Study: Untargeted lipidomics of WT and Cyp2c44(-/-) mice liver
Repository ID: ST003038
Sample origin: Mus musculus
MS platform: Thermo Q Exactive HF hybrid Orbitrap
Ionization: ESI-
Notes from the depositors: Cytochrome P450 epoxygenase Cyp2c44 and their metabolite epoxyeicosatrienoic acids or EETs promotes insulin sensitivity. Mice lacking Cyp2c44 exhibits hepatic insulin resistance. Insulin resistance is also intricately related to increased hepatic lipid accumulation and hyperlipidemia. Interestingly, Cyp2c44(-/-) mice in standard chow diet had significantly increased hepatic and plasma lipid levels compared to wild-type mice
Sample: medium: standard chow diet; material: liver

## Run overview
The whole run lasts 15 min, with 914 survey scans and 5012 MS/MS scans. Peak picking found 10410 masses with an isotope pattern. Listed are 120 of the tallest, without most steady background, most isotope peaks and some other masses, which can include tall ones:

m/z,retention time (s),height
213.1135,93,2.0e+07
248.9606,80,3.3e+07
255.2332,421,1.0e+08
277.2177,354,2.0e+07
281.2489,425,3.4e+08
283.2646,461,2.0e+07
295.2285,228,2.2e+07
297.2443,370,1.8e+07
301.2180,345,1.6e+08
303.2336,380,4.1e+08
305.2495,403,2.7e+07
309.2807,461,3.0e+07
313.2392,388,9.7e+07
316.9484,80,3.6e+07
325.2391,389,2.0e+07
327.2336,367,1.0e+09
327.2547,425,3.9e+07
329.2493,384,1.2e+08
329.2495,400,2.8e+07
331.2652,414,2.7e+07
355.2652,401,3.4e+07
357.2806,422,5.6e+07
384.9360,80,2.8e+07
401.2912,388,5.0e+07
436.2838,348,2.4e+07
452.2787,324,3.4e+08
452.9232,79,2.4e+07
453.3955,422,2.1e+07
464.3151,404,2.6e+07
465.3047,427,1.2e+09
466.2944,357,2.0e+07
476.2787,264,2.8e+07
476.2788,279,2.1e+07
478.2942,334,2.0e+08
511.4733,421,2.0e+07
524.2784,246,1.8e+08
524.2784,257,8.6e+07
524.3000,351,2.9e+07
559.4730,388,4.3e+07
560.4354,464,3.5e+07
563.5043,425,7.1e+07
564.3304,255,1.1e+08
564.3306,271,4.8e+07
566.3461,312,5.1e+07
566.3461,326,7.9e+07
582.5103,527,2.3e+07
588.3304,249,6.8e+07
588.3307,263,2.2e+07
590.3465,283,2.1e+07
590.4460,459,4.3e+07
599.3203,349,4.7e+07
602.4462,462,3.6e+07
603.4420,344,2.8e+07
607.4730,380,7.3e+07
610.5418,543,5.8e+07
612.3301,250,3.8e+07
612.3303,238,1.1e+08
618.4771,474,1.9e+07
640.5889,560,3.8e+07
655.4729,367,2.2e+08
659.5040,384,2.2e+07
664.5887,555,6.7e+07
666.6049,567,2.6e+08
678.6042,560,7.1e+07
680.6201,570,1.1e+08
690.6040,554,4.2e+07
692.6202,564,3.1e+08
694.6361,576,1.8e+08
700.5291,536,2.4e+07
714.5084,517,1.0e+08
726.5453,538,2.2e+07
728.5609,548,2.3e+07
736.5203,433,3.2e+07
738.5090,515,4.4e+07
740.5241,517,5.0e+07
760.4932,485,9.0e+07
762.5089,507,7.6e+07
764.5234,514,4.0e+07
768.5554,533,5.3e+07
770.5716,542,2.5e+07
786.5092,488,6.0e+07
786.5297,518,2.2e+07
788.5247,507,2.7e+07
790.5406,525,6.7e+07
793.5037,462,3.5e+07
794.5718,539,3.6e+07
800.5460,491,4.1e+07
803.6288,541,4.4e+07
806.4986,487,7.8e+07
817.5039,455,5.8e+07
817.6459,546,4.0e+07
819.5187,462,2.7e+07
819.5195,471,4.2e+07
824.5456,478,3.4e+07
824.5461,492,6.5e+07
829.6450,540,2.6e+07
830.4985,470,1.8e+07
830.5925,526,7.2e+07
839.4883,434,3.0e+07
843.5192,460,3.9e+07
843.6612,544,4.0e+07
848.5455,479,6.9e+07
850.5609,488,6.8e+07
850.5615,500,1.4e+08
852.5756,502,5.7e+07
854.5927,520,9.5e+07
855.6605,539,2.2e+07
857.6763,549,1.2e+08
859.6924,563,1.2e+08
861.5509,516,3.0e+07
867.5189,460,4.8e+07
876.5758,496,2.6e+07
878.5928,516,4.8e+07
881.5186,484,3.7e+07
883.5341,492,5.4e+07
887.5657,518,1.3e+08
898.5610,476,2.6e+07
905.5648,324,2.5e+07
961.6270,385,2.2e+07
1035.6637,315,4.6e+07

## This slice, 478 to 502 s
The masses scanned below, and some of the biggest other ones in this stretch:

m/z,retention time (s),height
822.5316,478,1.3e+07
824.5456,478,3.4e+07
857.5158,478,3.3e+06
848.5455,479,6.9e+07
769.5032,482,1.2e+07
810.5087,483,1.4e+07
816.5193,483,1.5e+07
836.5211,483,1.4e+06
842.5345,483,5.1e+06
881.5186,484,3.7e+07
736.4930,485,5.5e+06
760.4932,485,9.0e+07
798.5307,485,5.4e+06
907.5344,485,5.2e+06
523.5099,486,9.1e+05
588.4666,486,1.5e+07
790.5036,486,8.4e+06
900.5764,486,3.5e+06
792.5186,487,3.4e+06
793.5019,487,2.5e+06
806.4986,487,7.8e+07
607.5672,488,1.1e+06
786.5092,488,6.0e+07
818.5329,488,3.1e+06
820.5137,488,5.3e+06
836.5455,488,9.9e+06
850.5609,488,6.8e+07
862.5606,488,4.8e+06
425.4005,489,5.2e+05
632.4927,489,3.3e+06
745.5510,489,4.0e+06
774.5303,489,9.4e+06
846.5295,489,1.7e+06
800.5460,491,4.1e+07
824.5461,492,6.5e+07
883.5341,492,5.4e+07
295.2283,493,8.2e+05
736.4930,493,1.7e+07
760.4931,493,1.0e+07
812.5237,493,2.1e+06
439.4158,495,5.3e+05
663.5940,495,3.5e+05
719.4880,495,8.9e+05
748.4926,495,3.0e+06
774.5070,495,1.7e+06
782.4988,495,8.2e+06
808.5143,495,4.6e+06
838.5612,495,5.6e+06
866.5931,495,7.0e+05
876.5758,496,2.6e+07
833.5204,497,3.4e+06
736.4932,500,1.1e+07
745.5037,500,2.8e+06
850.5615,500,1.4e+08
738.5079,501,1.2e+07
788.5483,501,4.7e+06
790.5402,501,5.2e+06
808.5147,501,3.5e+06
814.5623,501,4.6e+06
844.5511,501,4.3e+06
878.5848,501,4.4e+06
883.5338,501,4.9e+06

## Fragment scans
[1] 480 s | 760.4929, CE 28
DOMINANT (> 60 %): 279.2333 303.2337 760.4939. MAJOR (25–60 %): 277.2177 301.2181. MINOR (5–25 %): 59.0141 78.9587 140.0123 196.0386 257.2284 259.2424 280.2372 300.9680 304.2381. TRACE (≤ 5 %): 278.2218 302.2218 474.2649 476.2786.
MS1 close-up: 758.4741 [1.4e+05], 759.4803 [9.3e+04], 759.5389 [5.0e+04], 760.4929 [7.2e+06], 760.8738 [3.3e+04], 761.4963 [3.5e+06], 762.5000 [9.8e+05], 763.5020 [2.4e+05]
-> Fragments are those of a phosphatidylethanolamine. Mass fits PE 38:7, C43H72NO8P, as [M-H]-. Only the total of carbons and double bonds is known.
Peaks: 760.4939 C43H71NO8P- (precursor) | 474.2649 C23H41NO7P- | 303.2337 C20H31O2- | 301.2181 C20H29O2- | 279.2333 C18H31O2- | 277.2177 C18H29O2- | 259.2424 C19H31- | 257.2284 C19H29- | 196.0386 C5H11NO5P- | 140.0123 C2H7NO4P- | 78.9587 O3P- | 59.0141 C2H3O2-

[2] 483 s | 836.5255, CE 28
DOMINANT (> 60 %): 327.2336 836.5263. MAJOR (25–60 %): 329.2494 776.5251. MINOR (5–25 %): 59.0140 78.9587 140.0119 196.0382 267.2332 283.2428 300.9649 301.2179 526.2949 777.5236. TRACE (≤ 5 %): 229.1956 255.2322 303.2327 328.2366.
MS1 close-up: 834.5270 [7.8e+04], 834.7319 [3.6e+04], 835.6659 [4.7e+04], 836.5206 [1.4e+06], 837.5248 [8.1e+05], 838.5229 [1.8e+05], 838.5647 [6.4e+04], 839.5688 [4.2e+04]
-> Lipid: PE 22:5_22:6 (C49H76NO8P, [M-H]-). Double-bond positions are not determined.
Peaks: 836.5263 C49H75NO8P- (precursor) | 777.5236 C48H74O6P- (CHNO2 lost) | 329.2494 C22H33O2- | 327.2336 C22H31O2- | 303.2327 C20H31O2- | 301.2179 C20H29O2- | 283.2428 C21H31- | 267.2332 C17H31O2- | 255.2322 C16H31O2- | 229.1956 C17H25- | 196.0382 C5H11NO5P- | 140.0119 C2H7NO4P- | 78.9587 O3P- | 59.0140 C2H3O2-

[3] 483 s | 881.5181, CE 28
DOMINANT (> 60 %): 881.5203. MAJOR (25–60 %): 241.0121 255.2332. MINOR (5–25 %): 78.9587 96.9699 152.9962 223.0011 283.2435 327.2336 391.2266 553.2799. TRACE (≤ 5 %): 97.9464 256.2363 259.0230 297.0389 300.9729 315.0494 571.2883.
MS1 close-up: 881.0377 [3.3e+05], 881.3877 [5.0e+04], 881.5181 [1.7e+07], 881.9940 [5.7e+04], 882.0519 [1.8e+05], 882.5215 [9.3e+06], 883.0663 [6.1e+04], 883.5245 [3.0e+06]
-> The fragments point to phosphatidylinositol: PI 16:0_22:6, C47H79O13P, [M-H]-. Chain lengths come from the fragments; sn-positions and double-bond positions are open.
Peaks: 881.5203 C47H78O13P- (precursor) | 553.2799 C25H46O11P- | 391.2266 C19H36O6P- | 327.2336 C22H31O2- | 315.0494 C9H16O10P- | 297.0389 C9H14O9P- | 283.2435 C21H31- | 259.0230 C6H12O9P- | 255.2332 C16H31O2- | 241.0121 C6H10O8P- | 223.0011 C6H8O7P- | 152.9962 C3H6O5P- | 96.9699 H2O4P- | 78.9587 O3P-

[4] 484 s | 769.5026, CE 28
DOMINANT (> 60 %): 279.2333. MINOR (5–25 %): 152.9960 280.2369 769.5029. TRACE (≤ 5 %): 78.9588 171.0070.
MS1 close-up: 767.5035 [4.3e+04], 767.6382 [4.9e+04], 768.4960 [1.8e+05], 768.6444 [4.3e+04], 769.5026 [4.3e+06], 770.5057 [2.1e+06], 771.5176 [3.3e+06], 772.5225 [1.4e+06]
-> [M-H]- of PG 18:2_18:2, C42H75O10P (rule-based lipid annotation).
Peaks: 769.5029 C42H74O10P- (precursor) | 279.2333 C18H31O2- | 152.9960 C3H6O5P-

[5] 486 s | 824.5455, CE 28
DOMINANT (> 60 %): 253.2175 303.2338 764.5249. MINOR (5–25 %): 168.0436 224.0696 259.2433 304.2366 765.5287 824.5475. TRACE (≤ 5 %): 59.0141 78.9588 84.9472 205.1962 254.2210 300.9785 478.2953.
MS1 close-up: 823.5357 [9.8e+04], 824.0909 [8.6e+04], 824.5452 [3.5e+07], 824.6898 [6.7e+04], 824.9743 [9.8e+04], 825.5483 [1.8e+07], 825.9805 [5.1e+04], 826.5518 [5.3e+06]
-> Level 3: PC 16:1_20:4 | C44H78NO8P | [M+HCOO]-.
Peaks: 824.5475 C45H79NO10P- (precursor) | 764.5249 C43H75NO8P- (C2H4O2 lost) | 478.2953 C23H45NO7P- | 303.2338 C20H31O2- | 259.2433 C19H31- | 253.2175 C16H29O2- | 224.0696 C7H15NO5P- | 168.0436 C4H11NO4P- | 78.9588 O3P-

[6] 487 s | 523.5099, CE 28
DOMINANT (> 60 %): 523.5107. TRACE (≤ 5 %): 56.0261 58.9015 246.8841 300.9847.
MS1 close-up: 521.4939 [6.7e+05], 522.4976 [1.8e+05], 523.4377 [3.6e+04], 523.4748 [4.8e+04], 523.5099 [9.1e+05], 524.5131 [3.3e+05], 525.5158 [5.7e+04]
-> Ion formula probably C34H67O3-.

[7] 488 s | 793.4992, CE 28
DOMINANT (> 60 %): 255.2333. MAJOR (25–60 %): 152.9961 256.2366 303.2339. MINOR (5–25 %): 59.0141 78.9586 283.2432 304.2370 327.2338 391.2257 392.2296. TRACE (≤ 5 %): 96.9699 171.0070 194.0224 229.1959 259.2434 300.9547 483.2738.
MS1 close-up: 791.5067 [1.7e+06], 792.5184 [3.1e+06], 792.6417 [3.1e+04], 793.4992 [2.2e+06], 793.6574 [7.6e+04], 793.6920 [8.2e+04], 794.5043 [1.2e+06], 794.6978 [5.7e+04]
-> The fragments point to phosphatidylglycerol (or its isomer BMP): PG 16:0_22:6, C44H75O10P, [M-H]-.
Peaks: 391.2257 C19H36O6P- | 327.2338 C22H31O2- | 303.2339 C20H31O2- | 283.2432 C21H31- | 255.2333 C16H31O2- | 171.0070 C3H8O6P- | 152.9961 C3H6O5P- | 78.9586 O3P- | 59.0141 C2H3O2-

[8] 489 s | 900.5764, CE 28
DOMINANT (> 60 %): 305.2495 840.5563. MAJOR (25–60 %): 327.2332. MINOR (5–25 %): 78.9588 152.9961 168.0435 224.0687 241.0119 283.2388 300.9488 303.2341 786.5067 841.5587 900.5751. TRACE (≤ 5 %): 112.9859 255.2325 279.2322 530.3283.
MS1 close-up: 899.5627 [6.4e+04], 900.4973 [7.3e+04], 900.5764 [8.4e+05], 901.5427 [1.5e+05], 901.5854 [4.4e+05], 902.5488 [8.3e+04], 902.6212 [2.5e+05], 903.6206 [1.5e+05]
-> Level 3: PC 20:3_22:6 | C50H82NO8P | [M+HCOO]-.
Peaks: 900.5751 C51H83NO10P- (precursor) | 840.5563 C49H79NO8P- (C2H4O2 lost) | 786.5067 C45H73NO8P- | 327.2332 C22H31O2- | 305.2495 C20H33O2- | 303.2341 C20H31O2- | 279.2322 C18H31O2- | 255.2325 C16H31O2- | 241.0119 C6H10O8P- | 224.0687 C7H15NO5P- | 168.0435 C4H11NO4P- | 152.9961 C3H6O5P- | 78.9588 O3P-

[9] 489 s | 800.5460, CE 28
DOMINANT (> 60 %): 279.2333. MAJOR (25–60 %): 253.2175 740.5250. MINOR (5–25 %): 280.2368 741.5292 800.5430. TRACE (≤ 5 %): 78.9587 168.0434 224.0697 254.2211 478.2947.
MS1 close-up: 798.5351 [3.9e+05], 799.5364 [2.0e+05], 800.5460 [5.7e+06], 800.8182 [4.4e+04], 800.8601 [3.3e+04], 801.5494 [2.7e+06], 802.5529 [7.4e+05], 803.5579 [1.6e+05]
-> Fragments are those of a phosphatidylcholine. Mass fits PC 16:1_18:2, C42H78NO8P, as [M+HCOO]-.
Peaks: 800.5430 C43H79NO10P- (precursor) | 740.5250 C41H75NO8P- (C2H4O2 lost) | 279.2333 C18H31O2- | 253.2175 C16H29O2-

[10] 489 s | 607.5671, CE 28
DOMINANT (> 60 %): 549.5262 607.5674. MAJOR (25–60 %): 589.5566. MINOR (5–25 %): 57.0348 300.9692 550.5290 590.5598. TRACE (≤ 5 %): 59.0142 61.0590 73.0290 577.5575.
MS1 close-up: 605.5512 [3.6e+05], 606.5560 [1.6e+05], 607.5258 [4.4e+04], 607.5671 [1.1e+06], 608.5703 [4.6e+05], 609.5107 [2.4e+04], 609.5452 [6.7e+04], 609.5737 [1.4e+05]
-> C39H75O4-; most likely C39H76O4 as [M-H]-. No structure assigned.
Peaks: 607.5674 C39H75O4- (precursor) | 589.5566 C39H73O3- (H2O lost) | 549.5262 C36H69O3- (C3H6O lost) | 73.0290 C3H5O2- | 57.0348 C3H5O-

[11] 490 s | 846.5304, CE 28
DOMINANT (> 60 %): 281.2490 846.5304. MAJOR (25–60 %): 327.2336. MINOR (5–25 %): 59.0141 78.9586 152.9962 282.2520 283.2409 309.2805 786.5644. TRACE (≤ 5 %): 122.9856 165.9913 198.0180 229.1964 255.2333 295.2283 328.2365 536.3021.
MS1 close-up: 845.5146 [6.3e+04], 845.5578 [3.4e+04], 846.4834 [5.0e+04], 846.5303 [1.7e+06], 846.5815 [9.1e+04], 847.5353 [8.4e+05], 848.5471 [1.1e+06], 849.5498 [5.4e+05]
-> The ion is C45H78NNaO10P-. This ion alone may not settle the call.
Peaks: 846.5304 C45H78NNaO10P- (precursor) | 327.2336 C22H31O2- | 309.2805 C20H37O2- | 295.2283 C18H31O3- | 281.2490 C18H33O2- | 255.2333 C16H31O2- | 229.1964 C17H25- | 165.9913 C3H5NO5P- | 78.9586 O3P- | 59.0141 C2H3O2-

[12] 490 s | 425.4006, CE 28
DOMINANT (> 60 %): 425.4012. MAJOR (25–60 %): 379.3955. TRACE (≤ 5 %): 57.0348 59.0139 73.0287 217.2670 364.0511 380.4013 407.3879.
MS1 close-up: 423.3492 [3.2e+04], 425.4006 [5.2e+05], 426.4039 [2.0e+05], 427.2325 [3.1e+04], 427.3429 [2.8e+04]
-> The ion is C27H53O3-.
Peaks: 425.4012 C27H53O3- (precursor) | 379.3955 C26H51O- (CH2O2 lost) | 73.0287 C3H5O2- | 59.0139 C2H3O2- | 57.0348 C3H5O-

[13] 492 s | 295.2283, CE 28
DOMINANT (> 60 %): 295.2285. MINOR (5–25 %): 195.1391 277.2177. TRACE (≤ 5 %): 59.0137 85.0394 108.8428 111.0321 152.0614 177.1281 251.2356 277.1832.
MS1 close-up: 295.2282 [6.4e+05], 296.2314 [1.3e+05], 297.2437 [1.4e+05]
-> [M-H]- of FA 18:2;O, C18H32O3; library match, given at the level the spectrum supports. Only the carbons, unsaturation and extra oxygens of the chain are known.
Peaks: 295.2285 C18H31O3- (precursor) | 277.2177 C18H29O2- (H2O lost) | 195.1391 C12H19O2- | 177.1281 C12H17O- | 59.0137 C2H3O2-

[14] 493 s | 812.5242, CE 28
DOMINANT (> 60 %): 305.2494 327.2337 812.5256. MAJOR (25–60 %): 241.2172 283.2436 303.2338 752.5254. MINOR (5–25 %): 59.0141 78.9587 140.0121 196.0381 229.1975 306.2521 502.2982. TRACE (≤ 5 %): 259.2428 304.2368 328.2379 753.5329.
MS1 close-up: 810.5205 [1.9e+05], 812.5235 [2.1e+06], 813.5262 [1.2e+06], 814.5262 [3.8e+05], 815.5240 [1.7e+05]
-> [M-H]- of PE 20:3_22:6, C47H76NO8P (rule-based lipid annotation).
Peaks: 812.5256 C47H75NO8P- (precursor) | 502.2982 C32H40NO4- | 327.2337 C22H31O2- | 305.2494 C20H33O2- | 303.2338 C20H31O2- | 283.2436 C21H31- | 259.2428 C19H31- | 241.2172 C15H29O2- | 229.1975 C17H25- | 196.0381 C5H11NO5P- | 140.0121 C2H7NO4P- | 78.9587 O3P- | 59.0141 C2H3O2-

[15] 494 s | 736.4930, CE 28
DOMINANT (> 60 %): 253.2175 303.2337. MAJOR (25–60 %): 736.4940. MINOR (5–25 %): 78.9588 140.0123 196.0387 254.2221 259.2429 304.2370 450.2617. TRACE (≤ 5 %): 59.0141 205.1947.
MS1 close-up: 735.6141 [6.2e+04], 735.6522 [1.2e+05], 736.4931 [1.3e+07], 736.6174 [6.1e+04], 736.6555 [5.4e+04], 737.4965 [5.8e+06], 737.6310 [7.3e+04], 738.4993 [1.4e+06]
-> Lipid: PE 16:1_20:4 (C41H72NO8P, [M-H]-).
Peaks: 736.4940 C41H71NO8P- (precursor) | 450.2617 C21H41NO7P- | 303.2337 C20H31O2- | 259.2429 C19H31- | 253.2175 C16H29O2- | 196.0387 C5H11NO5P- | 140.0123 C2H7NO4P- | 78.9588 O3P-

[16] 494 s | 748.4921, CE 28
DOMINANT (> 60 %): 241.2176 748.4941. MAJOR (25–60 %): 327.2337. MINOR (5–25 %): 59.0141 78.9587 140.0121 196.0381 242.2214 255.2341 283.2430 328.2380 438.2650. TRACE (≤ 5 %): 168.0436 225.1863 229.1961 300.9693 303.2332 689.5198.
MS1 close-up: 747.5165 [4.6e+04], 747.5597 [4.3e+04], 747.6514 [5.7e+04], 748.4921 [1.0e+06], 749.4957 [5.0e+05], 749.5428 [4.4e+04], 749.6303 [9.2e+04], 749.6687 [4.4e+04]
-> Lipid: PE 15:0_22:6 (C42H72NO8P, [M-H]-).
Peaks: 748.4941 C42H71NO8P- (precursor) | 327.2337 C22H31O2- | 303.2332 C20H31O2- | 283.2430 C21H31- | 255.2341 C16H31O2- | 241.2176 C15H29O2- | 229.1961 C17H25- | 196.0381 C5H11NO5P- | 140.0121 C2H7NO4P- | 78.9587 O3P- | 59.0141 C2H3O2-

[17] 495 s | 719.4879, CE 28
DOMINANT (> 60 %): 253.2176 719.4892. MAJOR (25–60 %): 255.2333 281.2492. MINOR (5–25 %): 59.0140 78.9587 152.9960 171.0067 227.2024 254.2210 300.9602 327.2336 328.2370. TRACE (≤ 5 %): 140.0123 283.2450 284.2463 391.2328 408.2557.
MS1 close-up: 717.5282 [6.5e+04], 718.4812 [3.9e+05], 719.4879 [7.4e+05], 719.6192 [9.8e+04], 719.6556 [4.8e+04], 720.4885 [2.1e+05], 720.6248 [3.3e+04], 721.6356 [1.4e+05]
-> Lipid: PG 32:1 (C38H73O10P, [M-H]-).
Peaks: 719.4892 C38H72O10P- (precursor) | 327.2336 C22H31O2- | 281.2492 C18H33O2- | 255.2333 C16H31O2- | 253.2176 C16H29O2- | 227.2024 C14H27O2- | 171.0067 C3H8O6P- | 152.9960 C3H6O5P- | 78.9587 O3P- | 59.0140 C2H3O2-

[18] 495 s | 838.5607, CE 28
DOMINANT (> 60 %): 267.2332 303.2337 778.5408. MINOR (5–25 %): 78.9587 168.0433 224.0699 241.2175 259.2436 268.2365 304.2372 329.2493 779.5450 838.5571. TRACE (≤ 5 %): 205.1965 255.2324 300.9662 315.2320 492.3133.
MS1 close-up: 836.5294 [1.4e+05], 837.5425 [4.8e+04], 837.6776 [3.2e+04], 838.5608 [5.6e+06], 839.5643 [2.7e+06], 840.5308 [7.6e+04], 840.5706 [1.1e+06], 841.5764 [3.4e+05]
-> The fragments point to phosphatidylcholine: PC 17:1_20:4, C45H80NO8P, [M+HCOO]-.
Peaks: 838.5571 C46H81NO10P- (precursor) | 778.5408 C44H77NO8P- (C2H4O2 lost) | 329.2493 C22H33O2- | 303.2337 C20H31O2- | 267.2332 C17H31O2- | 259.2436 C19H31- | 241.2175 C15H29O2- | 224.0699 C7H15NO5P- | 168.0433 C4H11NO4P- | 78.9587 O3P-

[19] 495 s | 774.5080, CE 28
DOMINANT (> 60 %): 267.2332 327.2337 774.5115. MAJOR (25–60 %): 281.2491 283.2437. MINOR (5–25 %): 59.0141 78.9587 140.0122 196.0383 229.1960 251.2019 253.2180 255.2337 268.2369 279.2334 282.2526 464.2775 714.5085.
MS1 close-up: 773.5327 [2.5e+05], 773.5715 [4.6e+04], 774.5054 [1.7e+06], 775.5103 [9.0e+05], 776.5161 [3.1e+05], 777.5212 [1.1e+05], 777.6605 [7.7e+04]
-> Fragments are those of a phosphatidylethanolamine. Mass fits PE 17:1_22:6, C44H74NO8P, as [M-H]-.
Peaks: 774.5115 C44H73NO8P- (precursor) | 464.2775 C22H43NO7P- | 327.2337 C22H31O2- | 283.2437 C21H31- | 281.2491 C18H33O2- | 279.2334 C18H31O2- | 267.2332 C17H31O2- | 255.2337 C16H31O2- | 253.2180 C16H29O2- | 251.2019 C16H27O2- | 229.1960 C17H25- | 196.0383 C5H11NO5P- | 140.0122 C2H7NO4P- | 78.9587 O3P- | 59.0141 C2H3O2-

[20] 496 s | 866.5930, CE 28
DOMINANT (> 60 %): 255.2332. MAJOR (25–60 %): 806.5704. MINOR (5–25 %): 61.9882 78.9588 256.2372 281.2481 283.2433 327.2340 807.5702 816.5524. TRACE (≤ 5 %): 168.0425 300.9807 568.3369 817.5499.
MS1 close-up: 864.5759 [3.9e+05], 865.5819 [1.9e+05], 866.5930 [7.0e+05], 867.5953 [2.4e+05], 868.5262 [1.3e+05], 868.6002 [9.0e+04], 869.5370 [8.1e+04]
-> C48H85NO10P-; most likely C47H84NO8P as [M+HCOO]-. No structure assigned.
Peaks: 816.5524 C47H79NO8P- | 806.5704 C46H81NO8P- (C2H4O2 lost) | 327.2340 C22H31O2- | 283.2433 C21H31- | 281.2481 C18H33O2- | 255.2332 C16H31O2- | 78.9588 O3P-

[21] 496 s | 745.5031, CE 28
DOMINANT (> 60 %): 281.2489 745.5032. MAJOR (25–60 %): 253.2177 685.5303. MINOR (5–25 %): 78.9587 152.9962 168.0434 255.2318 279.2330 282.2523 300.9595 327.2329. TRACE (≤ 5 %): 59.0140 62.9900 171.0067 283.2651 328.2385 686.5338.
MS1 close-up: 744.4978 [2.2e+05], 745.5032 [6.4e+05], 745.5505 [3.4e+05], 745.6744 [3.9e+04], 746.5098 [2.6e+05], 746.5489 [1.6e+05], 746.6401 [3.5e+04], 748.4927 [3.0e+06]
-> The fragments point to phosphatidylglycerol (or its isomer BMP): PG 16:1_18:1, C40H75O10P, [M-H]-.
Peaks: 745.5032 C40H74O10P- (precursor) | 327.2329 C22H31O2- | 281.2489 C18H33O2- | 279.2330 C18H31O2- | 253.2177 C16H29O2- | 168.0434 C8H8O4-• | 152.9962 C3H6O5P- | 78.9587 O3P-

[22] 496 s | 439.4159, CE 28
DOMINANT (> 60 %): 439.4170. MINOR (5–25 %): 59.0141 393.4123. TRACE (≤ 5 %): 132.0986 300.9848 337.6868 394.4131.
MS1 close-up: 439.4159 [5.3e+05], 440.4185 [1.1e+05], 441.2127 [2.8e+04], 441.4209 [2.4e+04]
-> The ion is C28H55O3-. Likely class: Fatty Acyls.
Peaks: 439.4170 C28H55O3- (precursor) | 393.4123 C27H53O- (CH2O2 lost) | 59.0141 C2H3O2-

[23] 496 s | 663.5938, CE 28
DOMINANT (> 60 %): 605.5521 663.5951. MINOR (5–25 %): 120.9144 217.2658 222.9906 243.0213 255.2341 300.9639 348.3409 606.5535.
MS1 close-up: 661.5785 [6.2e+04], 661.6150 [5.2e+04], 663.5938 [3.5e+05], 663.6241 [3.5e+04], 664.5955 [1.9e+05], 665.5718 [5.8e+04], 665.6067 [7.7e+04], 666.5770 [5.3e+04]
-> Candidate ion formulas, none certain: C42H79O5-, score 0.80. If C42H79O5-: fragment formulas: 605.5521 C39H73O4-, 255.2341 C16H31O2-. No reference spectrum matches.

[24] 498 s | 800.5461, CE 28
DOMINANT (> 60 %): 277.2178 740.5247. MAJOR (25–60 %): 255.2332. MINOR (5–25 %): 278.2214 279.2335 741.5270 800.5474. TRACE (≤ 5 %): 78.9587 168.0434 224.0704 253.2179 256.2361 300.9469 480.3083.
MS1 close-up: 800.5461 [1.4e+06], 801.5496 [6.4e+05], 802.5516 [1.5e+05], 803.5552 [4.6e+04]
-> Level 3: PC 16:0_18:3 | C42H78NO8P | [M+HCOO]-.
Peaks: 800.5474 C43H79NO10P- (precursor) | 740.5247 C41H75NO8P- (C2H4O2 lost) | 279.2335 C18H31O2- | 277.2178 C18H29O2- | 255.2332 C16H31O2- | 253.2179 C16H29O2- | 224.0704 C7H15NO5P- | 168.0434 C4H11NO4P- | 78.9587 O3P-

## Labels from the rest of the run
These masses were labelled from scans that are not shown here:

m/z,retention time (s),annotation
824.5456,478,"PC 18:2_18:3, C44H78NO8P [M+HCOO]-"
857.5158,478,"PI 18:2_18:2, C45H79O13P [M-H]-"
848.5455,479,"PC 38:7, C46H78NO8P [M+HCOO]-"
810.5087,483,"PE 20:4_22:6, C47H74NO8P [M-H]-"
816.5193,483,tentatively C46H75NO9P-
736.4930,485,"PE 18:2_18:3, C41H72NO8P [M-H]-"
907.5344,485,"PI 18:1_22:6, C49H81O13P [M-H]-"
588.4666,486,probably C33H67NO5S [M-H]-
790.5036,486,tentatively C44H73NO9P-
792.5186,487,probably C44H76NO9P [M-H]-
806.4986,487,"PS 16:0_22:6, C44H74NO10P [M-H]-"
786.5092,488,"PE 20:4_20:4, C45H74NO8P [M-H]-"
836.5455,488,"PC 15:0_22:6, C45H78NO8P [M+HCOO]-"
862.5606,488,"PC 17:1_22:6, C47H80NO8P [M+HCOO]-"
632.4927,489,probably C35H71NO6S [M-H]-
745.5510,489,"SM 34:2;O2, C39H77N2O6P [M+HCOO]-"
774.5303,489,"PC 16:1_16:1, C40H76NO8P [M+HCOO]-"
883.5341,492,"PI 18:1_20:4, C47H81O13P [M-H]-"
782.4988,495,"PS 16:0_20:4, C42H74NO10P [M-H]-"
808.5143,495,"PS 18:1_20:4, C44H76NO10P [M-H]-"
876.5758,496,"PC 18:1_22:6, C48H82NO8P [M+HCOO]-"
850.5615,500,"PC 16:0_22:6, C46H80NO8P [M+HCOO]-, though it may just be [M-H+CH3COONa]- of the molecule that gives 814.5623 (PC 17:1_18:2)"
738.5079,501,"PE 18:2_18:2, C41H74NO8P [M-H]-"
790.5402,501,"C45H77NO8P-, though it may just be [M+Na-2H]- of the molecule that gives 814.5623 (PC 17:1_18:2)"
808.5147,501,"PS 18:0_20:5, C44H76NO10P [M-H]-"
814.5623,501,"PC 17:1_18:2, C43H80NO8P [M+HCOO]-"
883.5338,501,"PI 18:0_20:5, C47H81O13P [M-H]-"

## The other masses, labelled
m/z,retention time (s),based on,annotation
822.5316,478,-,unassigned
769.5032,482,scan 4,"PG 18:2_18:2 or its isomer BMP, C42H75O10P [M-H]-"
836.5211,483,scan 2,"PE 22:5_22:6, C49H76NO8P [M-H]-"
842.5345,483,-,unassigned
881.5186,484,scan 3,"PI 16:0_22:6, C47H79O13P [M-H]-"
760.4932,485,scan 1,"PE 38:7, C43H72NO8P [M-H]-"
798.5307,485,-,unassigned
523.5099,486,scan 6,tentatively C34H67O3-
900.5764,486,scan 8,"PC 20:3_22:6, C50H82NO8P [M+HCOO]-"
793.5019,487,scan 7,"PG 16:0_22:6 or its isomer BMP, C44H75O10P [M-H]-"
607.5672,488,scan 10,probably C39H76O4 [M-H]-
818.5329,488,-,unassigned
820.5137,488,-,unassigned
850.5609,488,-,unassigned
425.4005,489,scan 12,C27H53O3-
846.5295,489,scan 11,probably C45H78NNaO10P-
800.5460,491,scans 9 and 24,"PC 16:1_18:2, C42H78NO8P [M+HCOO]-"
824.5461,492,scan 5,"PC 16:1_20:4, C44H78NO8P [M+HCOO]-"
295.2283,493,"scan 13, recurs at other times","putatively FA 18:2;O, C18H32O3 [M-H]- (perhaps background, or a peak's tail)"
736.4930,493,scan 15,"PE 16:1_20:4, C41H72NO8P [M-H]-"
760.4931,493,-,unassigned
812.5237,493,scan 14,"PE 20:3_22:6, C47H76NO8P [M-H]-"
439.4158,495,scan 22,C28H55O3-
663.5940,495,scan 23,unassigned
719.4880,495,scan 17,"PG 32:1 or its isomer BMP, C38H73O10P [M-H]-"
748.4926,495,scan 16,"PE 15:0_22:6, C42H72NO8P [M-H]-"
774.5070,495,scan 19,"PE 17:1_22:6, C44H74NO8P [M-H]-"
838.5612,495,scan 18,"PC 17:1_20:4, C45H80NO8P [M+HCOO]-"
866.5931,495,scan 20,probably C47H84NO8P [M+HCOO]-
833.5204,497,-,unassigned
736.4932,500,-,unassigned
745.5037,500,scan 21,"PG 16:1_18:1 or its isomer BMP, C40H75O10P [M-H]-"
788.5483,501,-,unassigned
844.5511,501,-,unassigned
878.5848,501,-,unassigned